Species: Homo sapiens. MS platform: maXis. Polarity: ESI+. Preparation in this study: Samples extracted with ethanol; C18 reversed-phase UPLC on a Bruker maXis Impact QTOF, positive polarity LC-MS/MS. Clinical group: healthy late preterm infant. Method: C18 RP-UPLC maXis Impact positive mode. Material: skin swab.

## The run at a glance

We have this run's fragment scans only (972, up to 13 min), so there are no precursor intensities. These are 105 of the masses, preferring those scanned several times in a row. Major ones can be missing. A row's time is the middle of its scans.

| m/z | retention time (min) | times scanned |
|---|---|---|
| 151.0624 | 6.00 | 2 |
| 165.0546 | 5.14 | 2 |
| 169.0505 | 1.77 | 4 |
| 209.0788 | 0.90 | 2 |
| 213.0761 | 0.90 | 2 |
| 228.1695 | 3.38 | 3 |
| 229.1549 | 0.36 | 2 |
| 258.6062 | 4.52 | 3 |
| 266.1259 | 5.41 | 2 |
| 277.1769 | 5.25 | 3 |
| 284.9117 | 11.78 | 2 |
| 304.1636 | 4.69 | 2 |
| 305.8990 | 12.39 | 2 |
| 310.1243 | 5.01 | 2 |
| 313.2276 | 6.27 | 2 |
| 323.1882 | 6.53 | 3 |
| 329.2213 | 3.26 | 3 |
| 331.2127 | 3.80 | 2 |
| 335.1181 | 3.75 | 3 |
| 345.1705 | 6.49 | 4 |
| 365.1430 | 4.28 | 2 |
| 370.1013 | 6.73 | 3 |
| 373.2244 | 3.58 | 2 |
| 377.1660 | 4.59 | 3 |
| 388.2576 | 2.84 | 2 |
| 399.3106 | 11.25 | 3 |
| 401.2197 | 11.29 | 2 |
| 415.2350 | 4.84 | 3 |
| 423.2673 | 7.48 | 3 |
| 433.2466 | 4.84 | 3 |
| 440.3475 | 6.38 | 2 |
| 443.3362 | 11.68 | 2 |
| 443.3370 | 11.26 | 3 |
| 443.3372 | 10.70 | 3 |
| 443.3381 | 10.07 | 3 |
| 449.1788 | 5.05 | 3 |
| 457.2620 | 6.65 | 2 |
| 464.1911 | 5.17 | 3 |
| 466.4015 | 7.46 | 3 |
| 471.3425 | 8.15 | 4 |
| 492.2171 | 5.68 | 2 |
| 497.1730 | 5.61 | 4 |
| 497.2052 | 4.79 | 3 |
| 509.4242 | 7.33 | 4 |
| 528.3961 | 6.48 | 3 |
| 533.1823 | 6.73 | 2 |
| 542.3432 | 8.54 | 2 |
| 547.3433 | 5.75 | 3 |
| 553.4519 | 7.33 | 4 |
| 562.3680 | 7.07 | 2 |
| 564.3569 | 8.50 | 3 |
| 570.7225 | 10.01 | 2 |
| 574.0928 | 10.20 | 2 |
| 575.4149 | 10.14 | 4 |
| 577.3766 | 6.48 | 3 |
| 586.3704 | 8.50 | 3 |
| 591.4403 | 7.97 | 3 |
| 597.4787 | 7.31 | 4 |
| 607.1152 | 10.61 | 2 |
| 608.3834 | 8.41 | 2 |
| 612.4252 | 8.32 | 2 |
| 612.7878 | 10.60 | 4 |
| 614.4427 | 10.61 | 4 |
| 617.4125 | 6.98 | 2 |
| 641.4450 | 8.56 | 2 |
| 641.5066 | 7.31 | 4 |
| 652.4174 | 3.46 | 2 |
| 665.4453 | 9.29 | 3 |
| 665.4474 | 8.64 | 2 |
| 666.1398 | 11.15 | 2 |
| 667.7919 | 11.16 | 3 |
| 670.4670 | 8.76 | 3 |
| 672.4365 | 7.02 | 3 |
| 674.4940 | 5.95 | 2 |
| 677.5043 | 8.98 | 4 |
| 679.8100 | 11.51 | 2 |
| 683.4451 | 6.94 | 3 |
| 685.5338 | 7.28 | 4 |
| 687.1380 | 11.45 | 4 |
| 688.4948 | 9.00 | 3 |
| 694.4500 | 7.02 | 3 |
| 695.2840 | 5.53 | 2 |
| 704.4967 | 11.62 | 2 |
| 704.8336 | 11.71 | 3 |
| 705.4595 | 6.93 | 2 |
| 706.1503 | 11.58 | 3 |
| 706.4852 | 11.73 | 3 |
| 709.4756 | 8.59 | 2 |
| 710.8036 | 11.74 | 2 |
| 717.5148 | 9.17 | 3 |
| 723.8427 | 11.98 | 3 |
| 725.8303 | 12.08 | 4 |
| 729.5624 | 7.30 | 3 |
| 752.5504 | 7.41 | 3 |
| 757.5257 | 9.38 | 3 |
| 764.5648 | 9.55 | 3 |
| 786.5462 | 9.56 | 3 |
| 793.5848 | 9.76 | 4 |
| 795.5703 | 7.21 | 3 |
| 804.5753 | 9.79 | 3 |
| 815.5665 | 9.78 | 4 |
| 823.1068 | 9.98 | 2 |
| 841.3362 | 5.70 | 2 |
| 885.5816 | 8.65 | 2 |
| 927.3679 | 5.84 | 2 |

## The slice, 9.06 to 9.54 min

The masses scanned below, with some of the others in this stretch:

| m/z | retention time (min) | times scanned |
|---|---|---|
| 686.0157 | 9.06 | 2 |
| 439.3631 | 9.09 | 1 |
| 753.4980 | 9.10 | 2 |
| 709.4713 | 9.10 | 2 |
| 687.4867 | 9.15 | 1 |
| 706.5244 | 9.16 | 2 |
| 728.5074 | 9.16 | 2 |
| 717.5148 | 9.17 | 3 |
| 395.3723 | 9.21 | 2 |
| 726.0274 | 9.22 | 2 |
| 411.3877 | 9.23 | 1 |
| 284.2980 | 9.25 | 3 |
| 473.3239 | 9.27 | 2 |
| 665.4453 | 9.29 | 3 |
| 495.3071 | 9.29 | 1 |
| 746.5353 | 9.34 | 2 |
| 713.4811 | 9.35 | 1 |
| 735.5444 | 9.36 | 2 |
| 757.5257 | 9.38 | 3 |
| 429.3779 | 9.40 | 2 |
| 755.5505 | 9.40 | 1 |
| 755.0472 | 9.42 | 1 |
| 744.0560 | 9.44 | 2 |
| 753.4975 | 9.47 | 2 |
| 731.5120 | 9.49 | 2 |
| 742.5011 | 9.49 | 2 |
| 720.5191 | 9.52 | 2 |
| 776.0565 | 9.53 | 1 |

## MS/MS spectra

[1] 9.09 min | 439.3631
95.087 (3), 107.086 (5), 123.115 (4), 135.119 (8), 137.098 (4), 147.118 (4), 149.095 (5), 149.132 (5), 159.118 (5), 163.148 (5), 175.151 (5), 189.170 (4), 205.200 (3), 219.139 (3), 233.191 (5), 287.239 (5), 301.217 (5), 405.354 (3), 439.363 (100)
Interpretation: Ion C30H47O2+, likely [M+H]+ of C30H46O2; structure open. Class: Prenol lipids. This scan alone may not settle the call.
Fragment ions: 95.087 C7H11+ | 107.086 C8H11+ | 135.119 C10H15+ | 137.098 C9H13O+ | 147.118 C11H15+ | 149.132 C11H17+ | 159.118 C12H15+ | 163.148 C12H19+ | 175.151 C13H19+ | 219.139 C14H19O2+ | 233.191 C16H25O+ | 287.239 C20H31O+ | 301.217 C20H29O2+ | 439.363 C30H47O2+ precursor

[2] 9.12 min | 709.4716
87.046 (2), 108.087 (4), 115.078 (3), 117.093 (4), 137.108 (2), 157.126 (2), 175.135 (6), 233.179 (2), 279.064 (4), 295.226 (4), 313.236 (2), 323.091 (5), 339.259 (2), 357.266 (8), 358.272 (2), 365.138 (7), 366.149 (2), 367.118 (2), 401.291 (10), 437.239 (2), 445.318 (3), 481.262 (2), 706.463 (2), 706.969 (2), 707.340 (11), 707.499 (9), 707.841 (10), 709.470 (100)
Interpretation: Fragments with one fitting formula: 115.078 C6H11O2+, 87.046 C4H7O2+.

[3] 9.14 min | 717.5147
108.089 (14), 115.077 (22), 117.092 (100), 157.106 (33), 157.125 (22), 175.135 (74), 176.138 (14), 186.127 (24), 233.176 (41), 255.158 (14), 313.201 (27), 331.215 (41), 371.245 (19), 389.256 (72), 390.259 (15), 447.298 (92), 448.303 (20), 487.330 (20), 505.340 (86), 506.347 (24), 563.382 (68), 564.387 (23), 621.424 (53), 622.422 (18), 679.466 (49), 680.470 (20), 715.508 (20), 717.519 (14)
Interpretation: Tentative formulas, best first: C39H73O11+, score 0.09.

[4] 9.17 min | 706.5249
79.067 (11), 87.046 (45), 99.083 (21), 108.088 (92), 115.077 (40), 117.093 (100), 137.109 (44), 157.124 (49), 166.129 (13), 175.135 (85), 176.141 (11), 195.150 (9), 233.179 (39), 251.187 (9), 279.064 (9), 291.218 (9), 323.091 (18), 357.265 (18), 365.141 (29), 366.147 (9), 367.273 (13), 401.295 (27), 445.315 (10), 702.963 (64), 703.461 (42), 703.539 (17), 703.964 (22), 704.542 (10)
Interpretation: Tentative composition C41H73NO6P+. This ion alone may not settle the call.
Fragment ions: 87.046 C4H7O2+ | 99.083 C6H11O+ | 115.077 C6H11O2+ | 117.093 C6H13O2+ | 157.124 C9H17O2+ | 175.135 C9H19O3+

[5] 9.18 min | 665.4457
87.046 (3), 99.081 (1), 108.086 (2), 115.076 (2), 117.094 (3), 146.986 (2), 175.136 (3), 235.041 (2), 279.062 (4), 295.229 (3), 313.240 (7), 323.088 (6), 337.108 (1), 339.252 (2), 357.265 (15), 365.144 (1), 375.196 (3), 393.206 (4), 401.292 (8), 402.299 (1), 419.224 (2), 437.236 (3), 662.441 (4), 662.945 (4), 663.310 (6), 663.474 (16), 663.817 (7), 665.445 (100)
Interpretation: Fragments with one fitting formula: 87.046 C4H7O2+.

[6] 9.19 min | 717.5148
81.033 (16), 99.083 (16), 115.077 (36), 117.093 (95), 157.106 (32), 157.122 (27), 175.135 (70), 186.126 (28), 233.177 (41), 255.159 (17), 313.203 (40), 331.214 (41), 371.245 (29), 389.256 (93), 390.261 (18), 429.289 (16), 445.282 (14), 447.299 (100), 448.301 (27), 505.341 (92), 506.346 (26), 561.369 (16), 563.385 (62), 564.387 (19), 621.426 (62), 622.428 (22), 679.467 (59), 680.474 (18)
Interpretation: Tentative formulas, best first: C39H73O11+, score 0.11.

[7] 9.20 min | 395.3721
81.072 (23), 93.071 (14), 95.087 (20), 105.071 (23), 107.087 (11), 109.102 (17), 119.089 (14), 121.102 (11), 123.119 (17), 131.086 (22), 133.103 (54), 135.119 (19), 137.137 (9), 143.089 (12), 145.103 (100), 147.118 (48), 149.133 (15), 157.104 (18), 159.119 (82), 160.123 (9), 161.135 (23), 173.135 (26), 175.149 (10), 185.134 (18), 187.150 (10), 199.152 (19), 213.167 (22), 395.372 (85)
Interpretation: Tentative composition C29H47+. Class: Steroids and steroid derivatives. This scan alone may not settle the call.
Fragment ions: 81.072 C6H9+ | 93.071 C7H9+ | 95.087 C7H11+ | 105.071 C8H9+ | 107.087 C8H11+ | 109.102 C8H13+ | 121.102 C9H13+ | 123.119 C9H15+ | 131.086 C10H11+ | 133.103 C10H13+ | 135.119 C10H15+ | 145.103 C11H13+ | 147.118 C11H15+ | 149.133 C11H17+ | 157.104 C12H13+ | 159.119 C12H15+ | 161.135 C12H17+ | 173.135 C13H17+ | 175.149 C13H19+ | 185.134 C14H17+ | 187.150 C14H19+ | 199.152 C15H19+ | 213.167 C16H21+ | 395.372 C29H47+ precursor
Possible structures (probability): 0.13 Ikshusterol, CCC(CCC(C)C1CCC2C3C(O)C=C4CC(O)CCC4(C)C3CCC12C)C(C)C as [M+H-2H2O]+ | 0.03 Stigmast-4-ene-3,6-diol, CCC(CCC(C)C1CCC2C3CC(O)C4=CC(O)CCC4(C)C3CCC12C)C(C)C as [M+H-2H2O]+ | 0.03 CCC(CCC(C)C1CCC2C3C=CC4=CC=CCC4(C)C3CCC12C)C(C)C as [M+H]+ | 0.81 not listed

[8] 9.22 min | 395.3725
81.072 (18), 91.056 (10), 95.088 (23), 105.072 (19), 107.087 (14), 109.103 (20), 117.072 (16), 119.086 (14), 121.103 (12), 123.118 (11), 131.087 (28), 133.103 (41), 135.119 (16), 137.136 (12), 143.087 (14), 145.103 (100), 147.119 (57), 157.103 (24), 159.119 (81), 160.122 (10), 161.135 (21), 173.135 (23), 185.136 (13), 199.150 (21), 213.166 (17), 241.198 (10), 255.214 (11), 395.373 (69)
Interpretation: Tentative composition C29H47+. Class: Steroids and steroid derivatives. This scan alone may not settle the call.
Fragment ions: 81.072 C6H9+ | 91.056 C7H7+ | 95.088 C7H11+ | 105.072 C8H9+ | 107.087 C8H11+ | 109.103 C8H13+ | 117.072 C9H9+ | 119.086 C9H11+ | 121.103 C9H13+ | 123.118 C9H15+ | 131.087 C10H11+ | 133.103 C10H13+ | 135.119 C10H15+ | 143.087 C11H11+ | 145.103 C11H13+ | 147.119 C11H15+ | 157.103 C12H13+ | 159.119 C12H15+ | 161.135 C12H17+ | 173.135 C13H17+ | 185.136 C14H17+ | 199.150 C15H19+ | 213.166 C16H21+ | 241.198 C18H25+ | 255.214 C19H27+ | 395.373 C29H47+ precursor
Possible structures (probability): 0.13 Ikshusterol, CCC(CCC(C)C1CCC2C3C(O)C=C4CC(O)CCC4(C)C3CCC12C)C(C)C as [M+H-2H2O]+ | 0.03 Stigmast-4-ene-3,6-diol, CCC(CCC(C)C1CCC2C3CC(O)C4=CC(O)CCC4(C)C3CCC12C)C(C)C as [M+H-2H2O]+ | 0.03 CCC(CCC(C)C1CCC2C3C=CC4=CC=CCC4(C)C3CCC12C)C(C)C as [M+H]+ | 0.81 not listed

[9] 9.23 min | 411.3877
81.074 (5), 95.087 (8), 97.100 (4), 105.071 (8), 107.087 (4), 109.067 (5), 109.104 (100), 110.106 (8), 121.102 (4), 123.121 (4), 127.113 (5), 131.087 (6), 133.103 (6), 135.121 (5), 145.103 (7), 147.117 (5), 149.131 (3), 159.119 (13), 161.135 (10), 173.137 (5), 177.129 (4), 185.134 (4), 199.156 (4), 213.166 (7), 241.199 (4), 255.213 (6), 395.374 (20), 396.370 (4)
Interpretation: Ion C26H51O3+, likely [M+H]+ of C26H50O3; structure open. This scan alone may not settle the call.
Fragment ions: 95.087 C7H11+ | 105.071 C8H9+ | 107.087 C8H11+ | 109.067 C7H9O+ | 109.104 C8H13+ | 127.113 C8H15O+ | 131.087 C10H11+ | 133.103 C10H13+ | 145.103 C11H13+ | 147.117 C11H15+ | 159.119 C12H15+ | 161.135 C12H17+ | 177.129 C12H17O+

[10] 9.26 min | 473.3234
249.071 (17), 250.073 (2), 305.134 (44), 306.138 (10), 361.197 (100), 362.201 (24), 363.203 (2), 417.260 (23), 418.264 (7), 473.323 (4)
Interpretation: Ion C29H46O3P+, likely [M+H]+ of C29H45O3P; structure open. Class: Benzene and substituted derivatives. This scan alone may not settle the call.
Fragment ions: 305.134 C17H22O3P+ | 361.197 C21H30O3P+ | 417.260 C25H38O3P+ | 473.323 C29H46O3P+ precursor
Possible structures for C29H45O3P [M+H]+ (probability): 0.22 CC(C)(C)c1ccc(OP(C)(=O)Oc2ccc(C(C)(C)C)cc2C(C)(C)C)c(C(C)(C)C)c1 | 0.12 bis(2,4-ditert-butylphenyl) methyl phosphite, COP(Oc1ccc(C(C)(C)C)cc1C(C)(C)C)Oc1ccc(C(C)(C)C)cc1C(C)(C)C | 0.10 Cc1cc(C(C)(C)C)c(OP(O)Oc2ccc(C(C)(C)C)cc2C(C)(C)C)c(C(C)(C)C)c1 | 0.56 not listed

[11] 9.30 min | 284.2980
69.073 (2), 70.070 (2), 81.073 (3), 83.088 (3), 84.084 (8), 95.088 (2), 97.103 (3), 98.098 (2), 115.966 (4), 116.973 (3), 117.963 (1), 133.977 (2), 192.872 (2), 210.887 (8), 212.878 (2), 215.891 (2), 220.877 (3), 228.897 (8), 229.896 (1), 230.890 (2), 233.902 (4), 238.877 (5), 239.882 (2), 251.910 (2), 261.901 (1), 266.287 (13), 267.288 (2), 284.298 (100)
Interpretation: Ion C18H38NO+, likely [M+H]+ of C18H37NO; structure open.

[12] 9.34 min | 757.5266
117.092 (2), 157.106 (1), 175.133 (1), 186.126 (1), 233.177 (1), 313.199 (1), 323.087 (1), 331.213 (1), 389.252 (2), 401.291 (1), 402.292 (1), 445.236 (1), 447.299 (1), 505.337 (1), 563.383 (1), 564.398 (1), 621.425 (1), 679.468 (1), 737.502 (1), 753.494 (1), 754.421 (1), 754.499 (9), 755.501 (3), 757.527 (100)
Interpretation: Tentative composition C42H75N2NaO6P+. This ion alone may not settle the call.

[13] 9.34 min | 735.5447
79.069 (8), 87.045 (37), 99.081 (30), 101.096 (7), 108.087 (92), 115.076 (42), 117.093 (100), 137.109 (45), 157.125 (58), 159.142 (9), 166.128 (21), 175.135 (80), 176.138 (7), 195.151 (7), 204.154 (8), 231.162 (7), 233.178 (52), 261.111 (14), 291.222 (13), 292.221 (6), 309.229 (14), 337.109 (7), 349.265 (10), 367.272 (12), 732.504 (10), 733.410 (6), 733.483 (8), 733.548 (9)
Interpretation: Tentative composition C42H76N2O6P+. This scan alone may not settle the call.
Fragment ions: 87.045 C4H7O2+ | 99.081 C6H11O+ | 101.096 C6H13O+ | 115.076 C6H11O2+ | 117.093 C6H13O2+ | 157.125 C9H17O2+ | 367.272 C17H40N2O4P+

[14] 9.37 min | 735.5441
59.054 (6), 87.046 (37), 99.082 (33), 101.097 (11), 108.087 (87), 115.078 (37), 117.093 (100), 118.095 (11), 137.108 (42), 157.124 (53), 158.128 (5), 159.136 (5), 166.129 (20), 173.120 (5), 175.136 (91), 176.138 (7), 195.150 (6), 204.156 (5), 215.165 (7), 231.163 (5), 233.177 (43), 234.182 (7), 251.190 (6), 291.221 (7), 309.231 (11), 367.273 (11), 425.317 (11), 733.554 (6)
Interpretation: Tentative composition C42H76N2O6P+. This scan alone may not settle the call.
Fragment ions: 87.046 C4H7O2+ | 99.082 C6H11O+ | 101.097 C6H13O+ | 115.078 C6H11O2+ | 117.093 C6H13O2+ | 137.108 C8H13N2+ | 157.124 C9H17O2+ | 195.150 C11H19N2O+ | 215.165 C12H23O3+

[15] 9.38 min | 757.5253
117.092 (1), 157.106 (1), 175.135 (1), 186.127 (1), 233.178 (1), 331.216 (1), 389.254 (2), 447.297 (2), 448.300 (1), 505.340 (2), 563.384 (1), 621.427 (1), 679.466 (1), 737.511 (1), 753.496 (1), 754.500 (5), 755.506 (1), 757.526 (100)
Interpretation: Tentative composition C42H75N2NaO6P+. This ion alone may not settle the call.

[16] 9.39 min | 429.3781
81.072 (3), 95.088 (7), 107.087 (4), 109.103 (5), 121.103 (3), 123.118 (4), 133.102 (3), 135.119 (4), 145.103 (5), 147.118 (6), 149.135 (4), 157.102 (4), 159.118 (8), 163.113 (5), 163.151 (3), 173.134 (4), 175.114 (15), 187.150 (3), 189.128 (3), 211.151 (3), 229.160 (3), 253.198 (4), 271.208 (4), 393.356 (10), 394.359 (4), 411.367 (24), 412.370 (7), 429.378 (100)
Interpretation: Tentatively CCC(CCC(C)C1CCC2C3C(=O)C=C4CC(O)CCC4(C)C3CCC12C)C(C)C or a related isomer (C29H48O2, [M+H]+). Class: Steroids and steroid derivatives.
Fragment ions: 81.072 C6H9+ | 95.088 C7H11+ | 107.087 C8H11+ | 109.103 C8H13+ | 121.103 C9H13+ | 123.118 C9H15+ | 133.102 C10H13+ | 135.119 C10H15+ | 145.103 C11H13+ | 147.118 C11H15+ | 149.135 C11H17+ | 157.102 C12H13+ | 159.118 C12H15+ | 163.113 C11H15O+ | 163.151 C12H19+ | 173.134 C13H17+ | 175.114 C12H15O+ | 187.150 C14H19+ | 189.128 C13H17O+ | 211.151 C16H19+ | 229.160 C16H21O+ | 271.208 C19H27O+ | 393.356 C29H45+ | 411.367 C29H47O+ | 429.378 C29H49O2+ precursor
Possible structures for C29H48O2 [M+H]+ (probability): 0.35 CCC(CCC(C)C1CCC2C3C(=O)C=C4CC(O)CCC4(C)C3CCC12C)C(C)C | 0.07 CCC(CCC(C)C1CCC2C3C(C=O)=C4CC(O)CCC4(C)C3CCC12C)C(C)C | 0.05 Stigmastane-3,6-dione, CCC(CCC(C)C1CCC2C3CC(=O)C4CC(=O)CCC4(C)C3CCC12C)C(C)C | 0.53 not listed

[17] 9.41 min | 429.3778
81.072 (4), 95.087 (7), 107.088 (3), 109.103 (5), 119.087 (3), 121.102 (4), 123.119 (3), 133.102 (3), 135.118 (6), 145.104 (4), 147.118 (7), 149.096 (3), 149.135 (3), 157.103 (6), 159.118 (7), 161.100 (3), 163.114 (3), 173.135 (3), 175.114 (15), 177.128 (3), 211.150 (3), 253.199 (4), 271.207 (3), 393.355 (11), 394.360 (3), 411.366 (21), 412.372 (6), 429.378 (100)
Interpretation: Tentatively CCC(CCC(C)C1CCC2C3C(=O)C=C4CC(O)CCC4(C)C3CCC12C)C(C)C or a related isomer (C29H48O2, [M+H]+). Class: Steroids and steroid derivatives.
Fragment ions: 81.072 C6H9+ | 95.087 C7H11+ | 107.088 C8H11+ | 109.103 C8H13+ | 119.087 C9H11+ | 121.102 C9H13+ | 123.119 C9H15+ | 133.102 C10H13+ | 135.118 C10H15+ | 145.104 C11H13+ | 147.118 C11H15+ | 149.096 C10H13O+ | 149.135 C11H17+ | 157.103 C12H13+ | 159.118 C12H15+ | 163.114 C11H15O+ | 173.135 C13H17+ | 175.114 C12H15O+ | 177.128 C12H17O+ | 211.150 C16H19+ | 271.207 C19H27O+ | 393.355 C29H45+ | 411.366 C29H47O+ | 429.378 C29H49O2+ precursor
Possible structures for C29H48O2 [M+H]+ (probability): 0.35 CCC(CCC(C)C1CCC2C3C(=O)C=C4CC(O)CCC4(C)C3CCC12C)C(C)C | 0.07 CCC(CCC(C)C1CCC2C3C(C=O)=C4CC(O)CCC4(C)C3CCC12C)C(C)C | 0.05 Stigmastane-3,6-dione, CCC(CCC(C)C1CCC2C3CC(=O)C4CC(=O)CCC4(C)C3CCC12C)C(C)C | 0.53 not listed

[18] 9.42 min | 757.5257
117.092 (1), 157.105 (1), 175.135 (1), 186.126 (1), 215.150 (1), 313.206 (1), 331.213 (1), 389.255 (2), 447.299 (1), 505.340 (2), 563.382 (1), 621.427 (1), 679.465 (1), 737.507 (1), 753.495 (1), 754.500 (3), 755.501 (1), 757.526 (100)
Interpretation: Tentative composition C42H75N2NaO6P+. This ion alone may not settle the call.

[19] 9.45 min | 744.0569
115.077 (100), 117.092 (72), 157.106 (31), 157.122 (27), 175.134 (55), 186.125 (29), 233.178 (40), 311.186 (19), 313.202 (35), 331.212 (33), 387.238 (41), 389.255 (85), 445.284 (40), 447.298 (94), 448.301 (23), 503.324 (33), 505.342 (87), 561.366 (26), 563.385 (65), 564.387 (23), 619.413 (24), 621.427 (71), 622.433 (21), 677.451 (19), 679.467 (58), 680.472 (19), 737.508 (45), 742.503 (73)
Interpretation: Unknown.

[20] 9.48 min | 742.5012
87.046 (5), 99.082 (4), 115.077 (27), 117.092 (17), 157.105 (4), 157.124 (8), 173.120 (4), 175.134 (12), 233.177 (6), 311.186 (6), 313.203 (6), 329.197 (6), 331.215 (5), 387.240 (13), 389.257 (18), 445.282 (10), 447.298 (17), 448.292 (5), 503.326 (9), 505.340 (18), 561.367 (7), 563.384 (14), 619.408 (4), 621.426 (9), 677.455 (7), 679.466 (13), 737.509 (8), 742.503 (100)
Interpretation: Tentative formulas, best first: C40H73NO9P+, score 0.20. Fragments with one fitting formula: 87.046 C4H7O2+.

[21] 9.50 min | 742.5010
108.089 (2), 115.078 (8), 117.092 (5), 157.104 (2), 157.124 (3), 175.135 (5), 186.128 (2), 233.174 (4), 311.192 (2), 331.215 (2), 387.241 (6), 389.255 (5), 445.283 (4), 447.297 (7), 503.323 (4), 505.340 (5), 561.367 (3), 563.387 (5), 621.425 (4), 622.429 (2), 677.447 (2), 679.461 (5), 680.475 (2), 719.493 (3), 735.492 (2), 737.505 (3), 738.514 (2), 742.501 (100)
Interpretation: Tentative formulas, best first: C40H73NO9P+, score 0.33.

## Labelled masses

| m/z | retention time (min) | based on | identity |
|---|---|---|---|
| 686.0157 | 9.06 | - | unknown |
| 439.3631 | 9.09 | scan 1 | probably C30H46O2 [M+H]+ |
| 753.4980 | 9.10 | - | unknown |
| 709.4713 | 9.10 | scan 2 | unknown |
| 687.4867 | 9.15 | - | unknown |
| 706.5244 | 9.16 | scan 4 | tentatively C41H73NO6P+ |
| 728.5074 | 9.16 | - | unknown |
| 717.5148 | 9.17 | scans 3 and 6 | unknown |
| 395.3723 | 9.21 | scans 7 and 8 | tentatively C29H47+ |
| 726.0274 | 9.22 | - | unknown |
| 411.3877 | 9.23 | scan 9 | probably C26H50O3 [M+H]+ |
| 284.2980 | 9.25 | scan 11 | probably C18H37NO [M+H]+ |
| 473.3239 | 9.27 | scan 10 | probably C29H45O3P [M+H]+ |
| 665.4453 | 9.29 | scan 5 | unknown |
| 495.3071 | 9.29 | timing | probably [M+Na]+ of the molecule that gives 473.3239 (C29H45O3P) |
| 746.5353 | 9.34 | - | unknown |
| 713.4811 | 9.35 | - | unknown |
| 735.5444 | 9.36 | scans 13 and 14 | tentatively C42H76N2O6P+ |
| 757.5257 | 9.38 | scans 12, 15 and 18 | tentatively C42H75N2NaO6P+ |
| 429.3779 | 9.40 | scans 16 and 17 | tentatively CCC(CCC(C)C1CCC2C3C(=O)C=C4CC(O)CCC4(C)C3CCC12C)C(C)C or an isomer, C29H48O2 [M+H]+ |
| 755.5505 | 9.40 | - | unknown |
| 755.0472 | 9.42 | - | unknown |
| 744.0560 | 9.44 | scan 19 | unknown |
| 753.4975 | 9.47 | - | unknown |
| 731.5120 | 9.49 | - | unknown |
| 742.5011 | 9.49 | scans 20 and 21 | unknown |
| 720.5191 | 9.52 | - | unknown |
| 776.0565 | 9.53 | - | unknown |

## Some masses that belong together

- At 9.27 min, 2 masses probably come from one molecule, C29H45O3P: 473.3239 [M+H]+ and 495.3071 [M+Na]+.